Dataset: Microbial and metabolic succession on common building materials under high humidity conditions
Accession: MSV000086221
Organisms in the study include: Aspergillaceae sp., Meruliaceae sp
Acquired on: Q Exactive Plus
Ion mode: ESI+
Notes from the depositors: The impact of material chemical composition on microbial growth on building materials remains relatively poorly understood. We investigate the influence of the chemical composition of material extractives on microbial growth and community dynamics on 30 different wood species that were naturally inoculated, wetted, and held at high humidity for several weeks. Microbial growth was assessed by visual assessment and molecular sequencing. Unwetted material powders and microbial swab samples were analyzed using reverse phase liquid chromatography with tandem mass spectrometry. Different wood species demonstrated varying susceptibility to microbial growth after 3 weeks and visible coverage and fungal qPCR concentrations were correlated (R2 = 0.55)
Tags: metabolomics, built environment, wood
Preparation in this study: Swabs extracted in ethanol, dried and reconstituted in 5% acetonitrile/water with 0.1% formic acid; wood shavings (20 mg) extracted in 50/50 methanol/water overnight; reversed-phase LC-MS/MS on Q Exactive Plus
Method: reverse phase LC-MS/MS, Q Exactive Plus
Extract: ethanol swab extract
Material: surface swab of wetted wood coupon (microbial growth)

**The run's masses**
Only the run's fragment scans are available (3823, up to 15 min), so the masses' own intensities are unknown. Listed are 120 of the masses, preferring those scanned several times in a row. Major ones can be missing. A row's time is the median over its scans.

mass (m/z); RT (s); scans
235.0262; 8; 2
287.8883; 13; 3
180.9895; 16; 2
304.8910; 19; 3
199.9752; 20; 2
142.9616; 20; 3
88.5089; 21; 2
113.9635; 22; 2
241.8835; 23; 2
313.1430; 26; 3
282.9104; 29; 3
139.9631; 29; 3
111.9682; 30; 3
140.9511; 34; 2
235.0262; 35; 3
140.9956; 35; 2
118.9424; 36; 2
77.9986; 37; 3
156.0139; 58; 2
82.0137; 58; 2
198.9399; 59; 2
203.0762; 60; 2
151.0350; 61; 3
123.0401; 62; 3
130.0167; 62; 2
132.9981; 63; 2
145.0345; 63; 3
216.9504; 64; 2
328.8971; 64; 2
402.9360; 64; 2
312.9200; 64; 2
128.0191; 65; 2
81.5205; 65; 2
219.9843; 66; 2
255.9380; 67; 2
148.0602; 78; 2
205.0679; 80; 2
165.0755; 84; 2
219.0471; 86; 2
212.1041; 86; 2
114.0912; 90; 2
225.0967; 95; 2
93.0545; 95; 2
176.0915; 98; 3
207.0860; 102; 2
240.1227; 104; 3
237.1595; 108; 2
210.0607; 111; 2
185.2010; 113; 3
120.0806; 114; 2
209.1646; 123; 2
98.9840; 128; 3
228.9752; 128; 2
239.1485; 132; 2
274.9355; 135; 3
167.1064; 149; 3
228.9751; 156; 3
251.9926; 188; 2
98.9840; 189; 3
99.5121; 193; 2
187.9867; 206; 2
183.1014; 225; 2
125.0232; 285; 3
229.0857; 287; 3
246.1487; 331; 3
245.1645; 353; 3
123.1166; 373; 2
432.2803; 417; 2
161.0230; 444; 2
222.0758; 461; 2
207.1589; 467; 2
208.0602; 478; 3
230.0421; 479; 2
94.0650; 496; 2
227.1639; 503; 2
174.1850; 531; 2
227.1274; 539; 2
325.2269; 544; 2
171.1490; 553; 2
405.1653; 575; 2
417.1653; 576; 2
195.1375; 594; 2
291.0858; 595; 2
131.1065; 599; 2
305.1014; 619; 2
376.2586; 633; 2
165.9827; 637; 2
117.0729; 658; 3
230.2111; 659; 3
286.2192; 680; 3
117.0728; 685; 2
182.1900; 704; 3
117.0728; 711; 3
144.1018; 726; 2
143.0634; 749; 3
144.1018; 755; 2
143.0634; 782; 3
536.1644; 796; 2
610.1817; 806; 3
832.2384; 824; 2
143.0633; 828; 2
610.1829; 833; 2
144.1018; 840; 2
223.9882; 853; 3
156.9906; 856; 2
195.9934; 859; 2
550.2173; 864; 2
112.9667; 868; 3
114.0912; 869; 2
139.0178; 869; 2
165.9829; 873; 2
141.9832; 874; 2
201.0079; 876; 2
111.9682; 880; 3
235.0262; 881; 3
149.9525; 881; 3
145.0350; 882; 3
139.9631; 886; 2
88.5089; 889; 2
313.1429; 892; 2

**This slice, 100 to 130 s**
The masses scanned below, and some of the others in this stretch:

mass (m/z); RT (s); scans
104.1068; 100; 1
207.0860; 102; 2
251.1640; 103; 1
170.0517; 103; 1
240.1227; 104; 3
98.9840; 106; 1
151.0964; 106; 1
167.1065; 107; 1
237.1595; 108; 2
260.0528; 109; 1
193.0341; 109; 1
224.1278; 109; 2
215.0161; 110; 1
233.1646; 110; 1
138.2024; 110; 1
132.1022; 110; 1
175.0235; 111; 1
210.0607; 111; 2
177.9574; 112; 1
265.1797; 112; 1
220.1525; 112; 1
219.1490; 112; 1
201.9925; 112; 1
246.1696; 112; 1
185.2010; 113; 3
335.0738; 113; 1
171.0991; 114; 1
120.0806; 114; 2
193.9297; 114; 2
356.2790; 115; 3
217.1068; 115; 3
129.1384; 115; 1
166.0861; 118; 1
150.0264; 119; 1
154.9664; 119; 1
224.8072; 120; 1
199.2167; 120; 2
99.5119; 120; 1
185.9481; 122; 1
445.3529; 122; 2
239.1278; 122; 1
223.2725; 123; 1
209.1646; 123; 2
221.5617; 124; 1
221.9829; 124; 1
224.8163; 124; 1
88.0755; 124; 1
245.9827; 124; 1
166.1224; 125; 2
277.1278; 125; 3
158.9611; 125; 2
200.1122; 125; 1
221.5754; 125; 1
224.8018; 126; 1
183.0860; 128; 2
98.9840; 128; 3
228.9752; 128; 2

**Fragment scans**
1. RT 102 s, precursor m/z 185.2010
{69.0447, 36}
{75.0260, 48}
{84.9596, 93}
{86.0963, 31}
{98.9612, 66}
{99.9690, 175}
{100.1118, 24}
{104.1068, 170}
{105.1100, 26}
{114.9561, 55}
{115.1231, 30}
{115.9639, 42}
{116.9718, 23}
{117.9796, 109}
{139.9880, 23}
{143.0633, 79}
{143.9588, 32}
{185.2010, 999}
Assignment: Best ion formula, uncertain: C11H25N2+. Possibly formed in the source.

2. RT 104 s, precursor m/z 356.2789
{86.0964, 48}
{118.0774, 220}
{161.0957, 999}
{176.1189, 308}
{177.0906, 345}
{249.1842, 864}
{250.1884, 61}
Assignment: [M+NH4]+ of C20H34O4; best candidate, uncertain: 1,4-bis(2-tert-butylperoxypropan-2-yl)benzene, CC(C)(C)OOC(C)(C)c1ccc(C(C)(C)OOC(C)(C)C)cc1. (p = 0.57).
Assigned peaks: 118.0774: C9H10+•; 161.0957: C11H13O+; 176.1189: C12H16O+•; 177.0906: C11H13O2+
Chance of each structure for C20H34O4 [M+NH4]+: 1,4-bis(2-tert-butylperoxypropan-2-yl)benzene, CC(C)(C)OOC(C)(C)c1ccc(C(C)(C)OOC(C)(C)C)cc1 (0.57); something else (0.43)

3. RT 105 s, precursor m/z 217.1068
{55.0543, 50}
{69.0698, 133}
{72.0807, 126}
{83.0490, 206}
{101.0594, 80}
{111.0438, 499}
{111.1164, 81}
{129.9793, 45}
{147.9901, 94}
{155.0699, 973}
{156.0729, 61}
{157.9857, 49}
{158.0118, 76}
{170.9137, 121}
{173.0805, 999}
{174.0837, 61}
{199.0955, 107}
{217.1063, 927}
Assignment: [M+H]+ of C10H16O5; best candidate, uncertain: Lactone G (AA-DEG), O=C1CCCCC(=O)OCCOCCO1. (p = 0.60).
Assigned peaks: 55.0543: C4H7+ (loss of C6H10O5); 69.0698: C5H9+ (loss of C5H8O5); 83.0490: C5H7O+ (loss of C5H10O4); 101.0594: C5H9O2+ (loss of C5H8O3); 111.0438: C6H7O2+ (loss of C4H10O3); 111.1164: C8H15+ (loss of C2H2O5); 155.0699: C8H11O3+ (loss of C2H6O2); 173.0805: C8H13O4+ (loss of C2H4O); 199.0955: C10H15O4+ (loss of H2O); 217.1063: C10H17O5+ (precursor)
Chance of each structure for C10H16O5 [M+H]+: Lactone G (AA-DEG), O=C1CCCCC(=O)OCCOCCO1 (0.60); something else (0.40)

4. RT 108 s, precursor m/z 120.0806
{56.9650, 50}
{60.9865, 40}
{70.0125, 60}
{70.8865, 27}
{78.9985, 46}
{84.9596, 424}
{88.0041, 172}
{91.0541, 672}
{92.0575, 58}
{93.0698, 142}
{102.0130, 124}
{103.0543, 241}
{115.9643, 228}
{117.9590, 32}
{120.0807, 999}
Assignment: Ion formula C8H10N+; adduct and structure open. (p = 0.99).
Assigned peaks: 91.0541: C7H7+ (loss of CH3N); 93.0698: C7H9+ (loss of HCN); 103.0543: C8H7+ (loss of NH3); 120.0807: C8H10N+ (precursor)

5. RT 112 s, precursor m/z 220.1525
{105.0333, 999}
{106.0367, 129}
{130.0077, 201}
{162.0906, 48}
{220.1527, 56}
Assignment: Likely formula C13H18N2O ([M+H]+, ion C13H19N2O+). The selected precursor is its M+1 isotope peak. (p = 0.93)

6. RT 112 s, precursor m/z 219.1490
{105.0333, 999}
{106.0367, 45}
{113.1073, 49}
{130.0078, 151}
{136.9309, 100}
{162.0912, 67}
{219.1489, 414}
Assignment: Likely formula C13H18N2O ([M+H]+, ion C13H19N2O+). (p = 1.00). Class: Benzene and substituted derivatives.
Assigned peaks: 105.0333: C7H5O+ (loss of C6H14N2); 113.1073: C6H13N2+ (loss of C7H6O); 162.0912: C10H12NO+ (loss of C3H7N); 219.1489: C13H19N2O+ (precursor)
Chance of each structure for C13H18N2O [M+H]+: (3,5-dimethylpiperazin-1-yl)-phenylmethanone, CC1CN(C(=O)c2ccccc2)CC(C)N1 (0.07); (2,5-dimethylpiperazin-1-yl)-phenylmethanone, CC1CN(C(=O)c2ccccc2)C(C)CN1 (0.04); something else (0.89)

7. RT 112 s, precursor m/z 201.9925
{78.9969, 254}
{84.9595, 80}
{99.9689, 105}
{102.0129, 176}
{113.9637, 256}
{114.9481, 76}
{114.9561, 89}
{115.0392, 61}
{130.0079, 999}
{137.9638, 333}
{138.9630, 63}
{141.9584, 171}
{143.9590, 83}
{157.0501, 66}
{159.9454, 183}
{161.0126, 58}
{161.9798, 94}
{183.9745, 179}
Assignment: Precursor loses C3H6 to 159.9454.

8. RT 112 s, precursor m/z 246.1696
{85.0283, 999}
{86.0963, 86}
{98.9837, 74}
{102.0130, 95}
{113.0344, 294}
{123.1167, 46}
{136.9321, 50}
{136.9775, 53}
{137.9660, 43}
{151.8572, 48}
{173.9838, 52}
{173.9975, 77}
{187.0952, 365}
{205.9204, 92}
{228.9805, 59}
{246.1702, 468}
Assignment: Ion formula C12H24NO4+; adduct and structure open. (p = 0.91).
Assigned peaks: 85.0283: C4H5O2+ (loss of C8H19NO2); 86.0963: C5H12N+ (loss of C7H12O4); 123.1167: C9H15+ (loss of C3H9NO4); 246.1702: C12H24NO4+ (precursor)

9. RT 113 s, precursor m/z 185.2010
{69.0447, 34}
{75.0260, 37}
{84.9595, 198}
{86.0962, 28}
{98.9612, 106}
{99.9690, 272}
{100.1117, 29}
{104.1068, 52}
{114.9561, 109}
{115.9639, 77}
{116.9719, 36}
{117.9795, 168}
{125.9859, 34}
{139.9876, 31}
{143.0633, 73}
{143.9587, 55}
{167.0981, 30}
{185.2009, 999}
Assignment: By mass alone: 100.1117 C6H14N+, 86.0962 C5H12N+.

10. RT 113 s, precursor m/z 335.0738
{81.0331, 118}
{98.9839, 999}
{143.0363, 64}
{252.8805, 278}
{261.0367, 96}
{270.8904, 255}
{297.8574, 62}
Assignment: Likely formula C9H19O11P ([M+H]+, ion C9H20O11P+). (p = 0.89).
Assigned peaks: 81.0331: C5H5O+; 98.9839: H4O4P+; 261.0367: C6H14O9P+ (loss of C3H6O2)
Chance of each structure for C9H19O11P [M+H]+: Glycerylphosphoinositol, O=P(O)(OCC(O)CO)OC1C(O)C(O)C(O)C(O)C1O (0.21); O=P(O)(OC(CO)CO)OC1C(O)C(O)C(O)C(O)C1O (in silico) (0.03); something else (0.76)

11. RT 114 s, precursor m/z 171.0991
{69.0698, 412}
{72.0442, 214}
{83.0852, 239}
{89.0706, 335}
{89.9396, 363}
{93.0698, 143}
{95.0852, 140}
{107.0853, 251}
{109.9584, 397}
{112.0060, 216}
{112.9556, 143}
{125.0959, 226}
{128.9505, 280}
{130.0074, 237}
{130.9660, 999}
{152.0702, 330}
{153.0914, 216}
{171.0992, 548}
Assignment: Ion formula C7H16NaO3+; adduct and structure open. Another ion of the same compound would help confirm this. Much of the strong signal is not assigned to this ion.

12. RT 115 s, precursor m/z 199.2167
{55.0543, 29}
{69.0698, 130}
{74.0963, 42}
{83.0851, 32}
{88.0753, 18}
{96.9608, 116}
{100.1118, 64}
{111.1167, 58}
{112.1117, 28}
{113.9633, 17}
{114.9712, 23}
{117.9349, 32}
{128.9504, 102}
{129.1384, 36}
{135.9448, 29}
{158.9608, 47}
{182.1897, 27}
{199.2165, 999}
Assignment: Likely formula C12H26N2 ([M+H]+, ion C12H27N2+). (p = 0.92).
Assigned peaks: 55.0543: C4H7+ (loss of C8H20N2); 69.0698: C5H9+ (loss of C7H18N2); 74.0963: C4H12N+ (loss of C8H15N); 83.0851: C6H11+ (loss of C6H16N2); 100.1118: C6H14N+ (loss of C6H13N); 111.1167: C8H15+ (loss of C4H12N2); 112.1117: C7H14N+ (loss of C5H13N); 129.1384: C7H17N2+ (loss of C5H10); 182.1897: C12H24N+ (loss of NH3); 199.2165: C12H27N2+ (precursor)

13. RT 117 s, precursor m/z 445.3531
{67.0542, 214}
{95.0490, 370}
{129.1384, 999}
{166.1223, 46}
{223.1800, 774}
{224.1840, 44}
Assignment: Ion formula C26H45N4O2+; adduct and structure open. (p = 0.98).
Assigned peaks: 67.0542: C5H7+; 95.0490: C6H7O+; 129.1384: C7H17N2+; 166.1223: C10H16NO+; 223.1800: C13H23N2O+

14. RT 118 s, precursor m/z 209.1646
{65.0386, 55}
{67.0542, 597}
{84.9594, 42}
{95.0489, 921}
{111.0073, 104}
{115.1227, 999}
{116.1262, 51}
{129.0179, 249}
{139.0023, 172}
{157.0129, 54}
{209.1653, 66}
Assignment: Likely formula C12H20N2O ([M+H]+, ion C12H21N2O+). (p = 0.99).
Assigned peaks: 65.0386: C5H5+ (loss of C7H16N2O); 67.0542: C5H7+ (loss of C7H14N2O); 95.0489: C6H7O+ (loss of C6H14N2); 115.1227: C6H15N2+ (loss of C6H6O); 209.1653: C12H21N2O+ (precursor)
Chance of each structure for C12H20N2O [M+H]+: 1-(2,6-dimethylpiperazin-1-yl)hexa-2,4-dien-1-one, CC=CC=CC(=O)N1C(C)CNCC1C (0.14); 1-[(2R,5S)-2,5-dimethylpiperazin-1-yl]hexa-2,4-dien-1-one, CC=CC=CC(=O)N1CC(C)NCC1C (0.11); 1-(3,5-dimethylpiperazin-1-yl)hexa-2,4-dien-1-one, CC=CC=CC(=O)N1CC(C)NC(C)C1 (0.04); something else (0.71)

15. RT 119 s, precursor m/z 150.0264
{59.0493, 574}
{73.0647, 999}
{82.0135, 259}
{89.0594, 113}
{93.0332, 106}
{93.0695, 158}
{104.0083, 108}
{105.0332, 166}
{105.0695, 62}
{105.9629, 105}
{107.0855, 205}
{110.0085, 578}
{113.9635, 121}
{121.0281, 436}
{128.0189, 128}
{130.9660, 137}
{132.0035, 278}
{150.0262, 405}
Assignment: Unassigned.

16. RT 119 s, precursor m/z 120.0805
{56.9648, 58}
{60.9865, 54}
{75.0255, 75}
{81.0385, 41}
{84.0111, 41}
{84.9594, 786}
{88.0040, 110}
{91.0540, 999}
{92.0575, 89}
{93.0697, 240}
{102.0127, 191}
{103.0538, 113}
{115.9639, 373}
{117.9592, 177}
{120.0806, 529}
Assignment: Ion formula C8H10N+; adduct and structure open. Possibly formed in the source.

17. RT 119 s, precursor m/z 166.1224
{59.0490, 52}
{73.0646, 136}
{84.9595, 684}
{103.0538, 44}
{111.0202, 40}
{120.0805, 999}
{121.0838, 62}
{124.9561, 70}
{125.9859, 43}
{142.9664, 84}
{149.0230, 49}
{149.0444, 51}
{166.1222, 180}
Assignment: Best ion formula, uncertain: C10H16NO+. (p = 0.83).
Assigned peaks: 59.0490: C3H7O+ (loss of C7H9N); 73.0646: C4H9O+ (loss of C6H7N); 103.0538: C8H7+; 120.0805: C8H10N+ (loss of C2H6O); 166.1222: C10H16NO+ (precursor)

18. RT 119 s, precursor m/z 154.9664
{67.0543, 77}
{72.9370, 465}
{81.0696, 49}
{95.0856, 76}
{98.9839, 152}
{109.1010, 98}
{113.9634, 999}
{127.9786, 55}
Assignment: Reads as inorganic or metal-containing ion. (p = 0.80)

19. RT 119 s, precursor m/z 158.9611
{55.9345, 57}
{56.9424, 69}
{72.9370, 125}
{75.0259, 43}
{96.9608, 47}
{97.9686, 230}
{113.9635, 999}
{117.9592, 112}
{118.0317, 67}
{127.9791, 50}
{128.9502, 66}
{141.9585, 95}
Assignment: Reads as inorganic or metal-containing ion. (p = 0.80)

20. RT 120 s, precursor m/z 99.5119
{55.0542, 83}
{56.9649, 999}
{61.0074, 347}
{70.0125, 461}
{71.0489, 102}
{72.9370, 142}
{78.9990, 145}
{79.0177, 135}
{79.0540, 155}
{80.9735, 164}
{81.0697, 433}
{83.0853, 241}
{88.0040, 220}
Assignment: No confident match or formula.

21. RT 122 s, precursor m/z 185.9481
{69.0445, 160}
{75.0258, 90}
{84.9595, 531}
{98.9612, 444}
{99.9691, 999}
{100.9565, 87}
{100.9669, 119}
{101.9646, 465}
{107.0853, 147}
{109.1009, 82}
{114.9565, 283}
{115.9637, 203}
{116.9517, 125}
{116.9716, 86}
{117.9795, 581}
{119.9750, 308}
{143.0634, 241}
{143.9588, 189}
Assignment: Reads as inorganic or metal-containing ion. (p = 0.80)

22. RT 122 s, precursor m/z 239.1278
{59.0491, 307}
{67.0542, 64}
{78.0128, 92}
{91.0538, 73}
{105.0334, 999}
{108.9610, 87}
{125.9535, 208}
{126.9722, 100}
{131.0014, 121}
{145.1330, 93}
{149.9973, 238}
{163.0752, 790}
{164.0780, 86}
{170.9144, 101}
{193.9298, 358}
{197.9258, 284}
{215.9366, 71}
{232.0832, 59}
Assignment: Best ion formula, uncertain: C13H19O4+. (p = 0.57).
Assigned peaks: 59.0491: C3H7O+ (loss of C10H12O3); 67.0542: C5H7+ (loss of C8H12O4); 91.0538: C7H7+ (loss of C6H12O4); 105.0334: C7H5O+ (loss of C6H14O3); 163.0752: C10H11O2+ (loss of C3H8O2)

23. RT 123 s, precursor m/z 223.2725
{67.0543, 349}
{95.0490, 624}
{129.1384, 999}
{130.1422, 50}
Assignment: Unassigned.

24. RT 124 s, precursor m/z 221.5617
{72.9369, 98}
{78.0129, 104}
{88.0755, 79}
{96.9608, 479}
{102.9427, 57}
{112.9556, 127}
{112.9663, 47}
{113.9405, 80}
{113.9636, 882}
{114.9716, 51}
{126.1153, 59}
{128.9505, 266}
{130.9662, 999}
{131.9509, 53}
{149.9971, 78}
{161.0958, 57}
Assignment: Reads as inorganic or metal-containing ion. (p = 0.80)

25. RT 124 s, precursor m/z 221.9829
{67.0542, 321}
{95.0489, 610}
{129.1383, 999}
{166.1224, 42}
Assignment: Not annotated.

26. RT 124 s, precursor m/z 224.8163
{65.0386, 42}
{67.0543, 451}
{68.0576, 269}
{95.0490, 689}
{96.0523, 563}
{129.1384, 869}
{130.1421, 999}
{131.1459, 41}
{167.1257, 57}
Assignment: Unknown.

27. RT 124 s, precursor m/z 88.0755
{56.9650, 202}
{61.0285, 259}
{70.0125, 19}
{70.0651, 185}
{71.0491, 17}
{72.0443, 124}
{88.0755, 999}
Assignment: Likely formula C4H9NO ([M+H]+, ion C4H10NO+).

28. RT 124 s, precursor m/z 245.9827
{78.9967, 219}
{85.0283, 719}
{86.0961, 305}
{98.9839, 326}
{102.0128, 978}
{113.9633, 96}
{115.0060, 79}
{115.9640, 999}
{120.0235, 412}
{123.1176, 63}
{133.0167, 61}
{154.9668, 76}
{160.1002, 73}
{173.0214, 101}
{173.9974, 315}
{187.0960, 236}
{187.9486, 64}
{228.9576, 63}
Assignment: Unassigned.

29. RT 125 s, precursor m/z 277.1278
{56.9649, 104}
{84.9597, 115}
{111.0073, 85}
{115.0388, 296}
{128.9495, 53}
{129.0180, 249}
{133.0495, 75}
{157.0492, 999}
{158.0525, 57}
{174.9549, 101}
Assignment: Likely Triethyl citrate, CCOC(=O)CC(O)(CC(=O)OCC)C(=O)OCC (C12H20O7, [M+H]+). (p = 0.74).
Assigned peaks: 111.0073: C5H3O3+; 115.0388: C5H7O3+ (loss of C7H14O4); 129.0180: C5H5O4+ (loss of C7H16O3); 133.0495: C5H9O4+ (loss of C7H12O3); 157.0492: C7H9O4+ (loss of C5H12O3)
Chance of each structure for C12H20O7 [M+H]+: Triethyl citrate, CCOC(=O)CC(O)(CC(=O)OCC)C(=O)OCC (0.74); something else (0.26)

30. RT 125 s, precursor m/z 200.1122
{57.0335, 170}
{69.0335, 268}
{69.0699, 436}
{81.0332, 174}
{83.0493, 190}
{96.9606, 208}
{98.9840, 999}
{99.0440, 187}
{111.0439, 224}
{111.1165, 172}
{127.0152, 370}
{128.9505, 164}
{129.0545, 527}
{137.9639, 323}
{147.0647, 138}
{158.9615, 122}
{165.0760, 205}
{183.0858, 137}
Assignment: Ion formula C6H18NO6+; adduct and structure open. (p = 0.98).
Assigned peaks: 57.0335: C3H5O+; 69.0335: C4H5O+; 69.0699: C5H9+; 81.0332: C5H5O+; 83.0493: C5H7O+; 99.0440: C5H7O2+; 111.0439: C6H7O2+; 129.0545: C6H9O3+; 147.0647: C6H11O4+ (loss of 2 H2O + NH3); 165.0760: C6H13O5+ (loss of H2O + NH3); 183.0858: C6H15O6+ (loss of NH3)

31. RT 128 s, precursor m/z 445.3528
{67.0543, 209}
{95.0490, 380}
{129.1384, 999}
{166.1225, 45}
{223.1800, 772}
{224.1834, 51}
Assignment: Ion formula C26H45N4O2+; adduct and structure open. (p = 0.98).
Assigned peaks: 67.0543: C5H7+; 95.0490: C6H7O+; 129.1384: C7H17N2+; 166.1225: C10H16NO+; 223.1800: C13H23N2O+

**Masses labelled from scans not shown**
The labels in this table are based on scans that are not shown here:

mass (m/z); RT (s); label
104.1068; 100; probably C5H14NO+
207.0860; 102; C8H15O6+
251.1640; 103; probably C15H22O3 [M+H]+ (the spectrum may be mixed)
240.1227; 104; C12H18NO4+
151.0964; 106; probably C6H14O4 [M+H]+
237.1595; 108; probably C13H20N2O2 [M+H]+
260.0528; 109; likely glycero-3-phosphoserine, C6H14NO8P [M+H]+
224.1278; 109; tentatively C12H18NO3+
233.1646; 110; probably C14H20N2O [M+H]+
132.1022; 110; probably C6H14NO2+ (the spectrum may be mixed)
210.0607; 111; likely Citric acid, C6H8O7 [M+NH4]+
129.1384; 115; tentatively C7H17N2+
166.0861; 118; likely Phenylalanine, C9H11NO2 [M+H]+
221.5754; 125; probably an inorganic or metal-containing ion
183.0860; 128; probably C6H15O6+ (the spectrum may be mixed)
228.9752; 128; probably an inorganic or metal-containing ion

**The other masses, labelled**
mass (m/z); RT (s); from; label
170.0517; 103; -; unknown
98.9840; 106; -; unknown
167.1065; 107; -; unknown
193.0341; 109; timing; probably [M+H]+ of the molecule that gives 210.0607 (likely Citric acid)
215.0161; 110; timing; probably [M+Na]+ of the molecule that gives 210.0607 (likely Citric acid)
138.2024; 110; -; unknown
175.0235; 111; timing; probably [M+H-H2O]+ of the molecule that gives 210.0607 (likely Citric acid)
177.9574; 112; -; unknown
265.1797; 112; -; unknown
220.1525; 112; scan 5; perhaps an isotope peak of C13H19N2O+
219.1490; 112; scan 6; probably C13H18N2O [M+H]+
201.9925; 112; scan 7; unknown
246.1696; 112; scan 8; C12H24NO4+
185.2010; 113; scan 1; tentatively C11H25N2+
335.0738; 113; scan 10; probably C9H19O11P [M+H]+
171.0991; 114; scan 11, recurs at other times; probably C7H16NaO3+ (the spectrum may be mixed) (perhaps background, or a peak's tail)
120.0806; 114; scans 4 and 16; C8H10N+
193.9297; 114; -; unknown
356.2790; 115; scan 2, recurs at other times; tentatively 1,4-bis(2-tert-butylperoxypropan-2-yl)benzene, C20H34O4 [M+NH4]+, usually a lab contaminant (perhaps background, or a peak's tail)
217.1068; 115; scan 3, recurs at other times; tentatively Lactone G (AA-DEG), C10H16O5 [M+H]+, usually a lab contaminant (perhaps background, or a peak's tail)
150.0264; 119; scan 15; unknown
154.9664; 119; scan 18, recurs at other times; probably an inorganic or metal-containing ion (perhaps background, or a peak's tail)
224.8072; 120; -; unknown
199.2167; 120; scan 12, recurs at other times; probably C12H26N2 [M+H]+ (perhaps background, or a peak's tail)
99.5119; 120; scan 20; unknown
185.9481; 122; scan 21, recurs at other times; probably an inorganic or metal-containing ion (perhaps background, or a peak's tail)
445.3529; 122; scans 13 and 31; C26H45N4O2+
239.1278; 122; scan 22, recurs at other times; tentatively C13H19O4+ (perhaps background, or a peak's tail)
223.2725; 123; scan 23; unknown
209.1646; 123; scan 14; probably C12H20N2O [M+H]+
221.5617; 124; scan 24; probably an inorganic or metal-containing ion
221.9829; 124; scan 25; unknown
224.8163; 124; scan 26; unknown
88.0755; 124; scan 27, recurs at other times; probably C4H9NO [M+H]+ (perhaps background, or a peak's tail)
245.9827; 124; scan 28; unknown
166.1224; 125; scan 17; tentatively C10H16NO+
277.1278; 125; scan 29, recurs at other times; likely Triethyl citrate, C12H20O7 [M+H]+, usually a lab contaminant (perhaps background, or a peak's tail)
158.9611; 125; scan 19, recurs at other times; probably an inorganic or metal-containing ion (perhaps background, or a peak's tail)
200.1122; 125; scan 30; C6H18NO6+
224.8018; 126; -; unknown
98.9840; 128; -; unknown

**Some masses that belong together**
- At 111 s, 4 masses probably come from one molecule, likely Citric acid (C6H8O7): 210.0607 [M+NH4]+, 193.0341 [M+H]+, 215.0161 [M+Na]+ and 175.0235 [M+H-H2O]+.